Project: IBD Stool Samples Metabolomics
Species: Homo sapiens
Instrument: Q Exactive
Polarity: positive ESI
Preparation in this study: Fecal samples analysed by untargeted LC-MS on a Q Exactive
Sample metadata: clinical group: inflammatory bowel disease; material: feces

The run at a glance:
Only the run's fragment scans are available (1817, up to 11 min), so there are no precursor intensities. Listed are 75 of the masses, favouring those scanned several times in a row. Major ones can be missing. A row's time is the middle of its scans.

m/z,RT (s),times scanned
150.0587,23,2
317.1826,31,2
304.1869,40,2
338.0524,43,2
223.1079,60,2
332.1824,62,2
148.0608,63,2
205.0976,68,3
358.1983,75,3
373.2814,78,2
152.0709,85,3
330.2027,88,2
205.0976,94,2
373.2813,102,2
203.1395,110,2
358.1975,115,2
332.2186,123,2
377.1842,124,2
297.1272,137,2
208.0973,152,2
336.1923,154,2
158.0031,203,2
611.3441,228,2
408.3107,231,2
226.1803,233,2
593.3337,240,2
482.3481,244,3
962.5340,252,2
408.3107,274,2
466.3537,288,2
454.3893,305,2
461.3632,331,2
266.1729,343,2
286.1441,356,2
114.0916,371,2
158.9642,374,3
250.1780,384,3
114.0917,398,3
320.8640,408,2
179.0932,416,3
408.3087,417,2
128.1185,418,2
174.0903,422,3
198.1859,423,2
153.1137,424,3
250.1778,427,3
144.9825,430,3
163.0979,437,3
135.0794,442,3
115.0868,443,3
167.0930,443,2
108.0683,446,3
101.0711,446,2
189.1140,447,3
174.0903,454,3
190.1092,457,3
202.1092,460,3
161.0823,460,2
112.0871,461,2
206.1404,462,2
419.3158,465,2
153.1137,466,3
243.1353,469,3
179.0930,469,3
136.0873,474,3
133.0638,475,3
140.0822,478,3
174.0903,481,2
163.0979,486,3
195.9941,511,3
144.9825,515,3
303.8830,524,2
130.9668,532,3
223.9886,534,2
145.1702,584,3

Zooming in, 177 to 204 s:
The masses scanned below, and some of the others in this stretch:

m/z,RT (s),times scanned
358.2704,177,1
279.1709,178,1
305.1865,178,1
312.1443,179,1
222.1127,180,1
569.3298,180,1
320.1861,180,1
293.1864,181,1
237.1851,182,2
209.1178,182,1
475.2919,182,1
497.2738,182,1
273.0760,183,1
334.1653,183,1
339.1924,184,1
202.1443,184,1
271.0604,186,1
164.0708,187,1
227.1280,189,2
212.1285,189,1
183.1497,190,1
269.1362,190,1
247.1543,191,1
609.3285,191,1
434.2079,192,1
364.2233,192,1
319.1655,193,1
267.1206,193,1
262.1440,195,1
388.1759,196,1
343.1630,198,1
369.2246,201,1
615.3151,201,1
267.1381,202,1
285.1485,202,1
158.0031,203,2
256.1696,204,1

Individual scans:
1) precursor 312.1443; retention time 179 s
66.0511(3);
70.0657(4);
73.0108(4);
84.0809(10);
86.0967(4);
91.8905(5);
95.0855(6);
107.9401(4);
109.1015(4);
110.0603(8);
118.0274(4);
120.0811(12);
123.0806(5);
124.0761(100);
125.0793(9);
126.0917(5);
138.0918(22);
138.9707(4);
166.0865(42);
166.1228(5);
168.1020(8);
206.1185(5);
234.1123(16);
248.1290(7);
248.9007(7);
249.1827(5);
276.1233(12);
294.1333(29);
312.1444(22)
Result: Fragments: 294.1333 C15H20NO5+, 234.1123 C13H16NO3+, 166.0865 C9H12NO2+, 138.0918 C8H12NO+, 124.0761 C7H10NO+, 120.0811 C8H10N+. Ion formula C15H22NO6+; adduct and structure open.

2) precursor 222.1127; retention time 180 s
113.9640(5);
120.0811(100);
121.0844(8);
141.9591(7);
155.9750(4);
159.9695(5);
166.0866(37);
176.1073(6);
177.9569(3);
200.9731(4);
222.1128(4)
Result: Assigned ions: 176.1073 C11H14NO+, 166.0866 C9H12NO2+, 120.0811 C8H10N+. C12H15NO3, [M+H]+: CCC(=O)NC(Cc1ccccc1)C(=O)O or an isomer (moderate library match).

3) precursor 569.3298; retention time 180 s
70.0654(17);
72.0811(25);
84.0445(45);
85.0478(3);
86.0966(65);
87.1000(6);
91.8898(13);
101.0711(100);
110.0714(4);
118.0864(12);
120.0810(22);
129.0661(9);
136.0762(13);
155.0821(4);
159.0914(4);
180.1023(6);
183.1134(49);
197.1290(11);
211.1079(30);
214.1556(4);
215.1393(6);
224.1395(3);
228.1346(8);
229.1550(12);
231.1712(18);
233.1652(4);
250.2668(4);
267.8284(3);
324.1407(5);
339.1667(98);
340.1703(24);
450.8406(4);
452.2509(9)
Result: Assigned ions: 339.1667 C15H23N4O5+, 101.0711 C4H9N2O+. Ion C26H45N6O8+, likely [M+H]+ of C26H44N6O8; structure open. Likely class: Polypeptides.
Structure candidates for C26H44N6O8 [M+H]+, most likely first:
  CCC(C)C(NC(=O)C(CCC(N)=O)NC(=O)C(NC(=O)C1CCC(=O)N1)C(C)C)C(=O)NC(C(=O)O)C(C)C (in silico): 0.06
  CC(C)CC(NC(=O)C(CCC(N)=O)NC(=O)C(NC(=O)C1CCC(=O)N1)C(C)C)C(=O)NC(C(=O)O)C(C)C (in silico): 0.05
  not listed: 0.89

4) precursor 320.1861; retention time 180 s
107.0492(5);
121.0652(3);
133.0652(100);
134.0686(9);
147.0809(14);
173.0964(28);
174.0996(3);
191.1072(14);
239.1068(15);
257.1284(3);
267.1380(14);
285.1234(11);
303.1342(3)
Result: Fragment formulas: 239.1068 C16H15O2+, 173.0964 C12H13O+, 147.0809 C10H11O+, 133.0652 C9H9O+. Ion C18H26NO4+, likely [M+NH4]+ of C18H22O4; structure open.

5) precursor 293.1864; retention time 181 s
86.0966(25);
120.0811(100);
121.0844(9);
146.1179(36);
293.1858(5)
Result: Ion C16H25N2O3+, likely [M+H]+ of C16H24N2O3; structure open. Likely class: Carboxylic acids and derivatives.
Structure candidates for C16H24N2O3 [M+H]+, most likely first:
  COC(=O)C(CC(C)C)NC(=O)C(N)Cc1ccccc1: 0.46
  COC(=O)C(Cc1ccccc1)NC(=O)C(N)CC(C)C: 0.07
  CCC(C)C(NC(=O)C(N)Cc1ccccc1)C(=O)OC (in silico): 0.03
  not listed: 0.44

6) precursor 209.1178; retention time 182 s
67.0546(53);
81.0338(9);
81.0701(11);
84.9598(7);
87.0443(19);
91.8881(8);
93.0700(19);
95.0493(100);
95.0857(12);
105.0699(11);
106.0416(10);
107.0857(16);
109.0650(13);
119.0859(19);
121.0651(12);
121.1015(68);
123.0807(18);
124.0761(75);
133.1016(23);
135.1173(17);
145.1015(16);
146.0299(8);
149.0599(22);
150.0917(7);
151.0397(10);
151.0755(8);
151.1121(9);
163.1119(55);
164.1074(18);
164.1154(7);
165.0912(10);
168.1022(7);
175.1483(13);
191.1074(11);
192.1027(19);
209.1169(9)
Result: Fragments: 121.1015 C9H13+, 95.0493 C6H7O+. Ion formula C12H17O3+; adduct and structure open.

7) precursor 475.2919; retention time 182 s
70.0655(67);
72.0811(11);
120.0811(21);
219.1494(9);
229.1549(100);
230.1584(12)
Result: Assigned ions: 229.1549 C11H21N2O3+, 120.0811 C8H10N+, 70.0655 C4H8N+. Ion formula C25H39N4O5+; adduct and structure open.

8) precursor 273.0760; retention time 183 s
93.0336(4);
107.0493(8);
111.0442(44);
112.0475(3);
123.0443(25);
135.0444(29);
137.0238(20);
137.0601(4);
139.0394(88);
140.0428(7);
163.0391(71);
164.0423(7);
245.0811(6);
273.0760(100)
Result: Peaks explained: 163.0391 C9H7O3+, 139.0394 C7H7O3+, 137.0238 C7H5O3+, 135.0444 C8H7O2+, 123.0443 C7H7O2+, 111.0442 C6H7O2+. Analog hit: Dihydrodaidzein | O=C1c2ccc(O)cc2OCC1c1ccc(O)cc1 | [M+H]+ | delta +15.9949 | +O. Ion C15H13O5+, neutral C15H12O5. Reads as an extra oxygen (hydroxylated or oxidized form). Treat the relationship as a lead only.

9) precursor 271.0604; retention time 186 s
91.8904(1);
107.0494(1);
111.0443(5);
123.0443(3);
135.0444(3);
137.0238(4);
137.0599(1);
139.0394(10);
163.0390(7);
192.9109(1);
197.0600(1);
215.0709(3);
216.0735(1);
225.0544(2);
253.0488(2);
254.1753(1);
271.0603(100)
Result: Peaks explained: 163.0390 C9H7O3+, 139.0394 C7H7O3+, 137.0238 C7H5O3+, 135.0444 C8H7O2+. Ion formula C15H11O5+; adduct and structure open.

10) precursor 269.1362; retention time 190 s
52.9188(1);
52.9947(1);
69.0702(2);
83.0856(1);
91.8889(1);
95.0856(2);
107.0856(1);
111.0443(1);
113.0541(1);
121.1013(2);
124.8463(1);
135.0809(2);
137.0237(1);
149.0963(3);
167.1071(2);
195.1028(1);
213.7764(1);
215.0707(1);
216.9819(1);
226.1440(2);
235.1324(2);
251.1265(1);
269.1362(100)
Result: Ion C12H22NaO5+, likely [M+Na]+ of C12H22O5; structure open. This ion alone may not settle the call.

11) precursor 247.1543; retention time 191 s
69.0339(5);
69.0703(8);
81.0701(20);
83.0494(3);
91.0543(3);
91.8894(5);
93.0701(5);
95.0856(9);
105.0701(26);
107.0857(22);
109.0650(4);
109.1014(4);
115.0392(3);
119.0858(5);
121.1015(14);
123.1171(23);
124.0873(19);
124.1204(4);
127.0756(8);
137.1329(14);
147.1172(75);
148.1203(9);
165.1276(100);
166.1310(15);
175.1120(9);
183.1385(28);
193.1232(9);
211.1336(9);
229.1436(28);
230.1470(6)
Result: Elutes with scan 10, and together they fit one molecule, C12H22O5, as [M+Na]+ there and [M+H]+ here. That would make the ion C12H23O5+.

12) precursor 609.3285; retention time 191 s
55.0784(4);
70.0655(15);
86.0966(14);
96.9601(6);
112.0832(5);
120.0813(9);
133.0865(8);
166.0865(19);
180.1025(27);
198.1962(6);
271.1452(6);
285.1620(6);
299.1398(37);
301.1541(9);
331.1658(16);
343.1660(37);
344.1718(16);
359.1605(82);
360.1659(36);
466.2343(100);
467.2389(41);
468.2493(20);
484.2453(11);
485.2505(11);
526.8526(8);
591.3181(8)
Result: Assigned product ions: 466.2343 C26H32N3O5+, 359.1605 C19H23N2O5+. Ion C33H45N4O7+, likely [M+H]+ of C33H44N4O7; structure open.

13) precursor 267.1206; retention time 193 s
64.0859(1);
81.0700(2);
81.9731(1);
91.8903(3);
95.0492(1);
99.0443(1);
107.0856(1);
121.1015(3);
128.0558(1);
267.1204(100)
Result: Ion formula C12H20NaO5+; adduct and structure open. This ion alone may not settle the call.

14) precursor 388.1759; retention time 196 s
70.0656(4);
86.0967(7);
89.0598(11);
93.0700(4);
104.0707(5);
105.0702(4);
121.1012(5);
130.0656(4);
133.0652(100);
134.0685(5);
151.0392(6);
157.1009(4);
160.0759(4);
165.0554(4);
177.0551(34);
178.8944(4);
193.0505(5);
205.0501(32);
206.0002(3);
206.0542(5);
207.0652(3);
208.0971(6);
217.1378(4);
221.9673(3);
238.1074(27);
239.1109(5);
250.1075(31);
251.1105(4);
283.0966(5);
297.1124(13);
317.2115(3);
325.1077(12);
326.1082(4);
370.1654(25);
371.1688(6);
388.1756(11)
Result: Peaks explained: 370.1654 C21H24NO5+, 250.1075 C13H16NO4+, 238.1074 C12H16NO4+, 205.0501 C11H9O4+, 177.0551 C10H9O3+, 133.0652 C9H9O+. Tentative composition C21H26NO6+.

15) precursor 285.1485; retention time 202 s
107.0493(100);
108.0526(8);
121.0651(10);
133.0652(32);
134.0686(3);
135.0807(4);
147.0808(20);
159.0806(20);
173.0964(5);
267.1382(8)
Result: Peaks explained: 147.0808 C10H11O+, 133.0652 C9H9O+, 107.0493 C7H7O+. Neutral formula C18H22O4 ([M+H-H2O]+); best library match Enterodiol, SMILES OCC(Cc1cccc(O)c1)C(CO)Cc1cccc(O)c1.

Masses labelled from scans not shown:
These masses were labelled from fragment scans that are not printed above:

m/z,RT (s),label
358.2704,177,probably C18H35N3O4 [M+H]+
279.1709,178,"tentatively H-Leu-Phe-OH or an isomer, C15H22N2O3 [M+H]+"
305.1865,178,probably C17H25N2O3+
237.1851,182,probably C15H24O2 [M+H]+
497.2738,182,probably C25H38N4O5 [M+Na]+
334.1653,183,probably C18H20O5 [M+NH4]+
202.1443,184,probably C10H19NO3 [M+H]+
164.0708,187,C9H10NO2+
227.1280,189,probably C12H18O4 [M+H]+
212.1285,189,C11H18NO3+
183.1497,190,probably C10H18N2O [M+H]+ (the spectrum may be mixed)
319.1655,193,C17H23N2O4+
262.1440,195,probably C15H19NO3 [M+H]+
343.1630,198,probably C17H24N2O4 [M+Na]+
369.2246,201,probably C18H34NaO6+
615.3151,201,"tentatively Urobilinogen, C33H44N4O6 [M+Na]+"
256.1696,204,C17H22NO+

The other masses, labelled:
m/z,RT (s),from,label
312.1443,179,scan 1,C15H22NO6+
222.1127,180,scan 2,"tentatively CCC(=O)NC(Cc1ccccc1)C(=O)O or an isomer, C12H15NO3 [M+H]+"
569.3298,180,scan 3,probably C26H44N6O8 [M+H]+
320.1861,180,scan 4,probably C18H22O4 [M+NH4]+
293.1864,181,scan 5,probably C16H24N2O3 [M+H]+
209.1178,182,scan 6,C12H17O3+
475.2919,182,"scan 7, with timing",probably [M+H]+ of the molecule that gives 497.2738 (C25H38N4O5)
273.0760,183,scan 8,probably C15H12O5 [M+H]+
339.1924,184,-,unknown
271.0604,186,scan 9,C15H11O5+
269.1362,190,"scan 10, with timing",probably [M+Na]+ of the molecule that gives 247.1543 (C12H22O5)
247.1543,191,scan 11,probably C12H22O5 [M+H]+
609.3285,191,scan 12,probably C33H44N4O7 [M+H]+
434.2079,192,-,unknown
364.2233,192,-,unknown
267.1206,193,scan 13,probably C12H20NaO5+
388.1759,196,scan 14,tentatively C21H26NO6+
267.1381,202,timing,probably [M+H-2H2O]+ of the molecule that gives 285.1485 (putatively Enterodiol)
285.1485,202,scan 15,"putatively Enterodiol, C18H22O4 [M+H-H2O]+"
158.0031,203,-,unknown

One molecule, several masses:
- At 182 s, 2 masses probably come from one molecule, C25H38N4O5: 497.2738 [M+Na]+ and 475.2919 [M+H]+.
- At 191 s, 2 masses probably come from one molecule, C12H22O5: 247.1543 [M+H]+ and 269.1362 [M+Na]+.
- At 202 s, 2 masses probably come from one molecule, putatively Enterodiol (C18H22O4): 285.1485 [M+H-H2O]+ and 267.1381 [M+H-2H2O]+.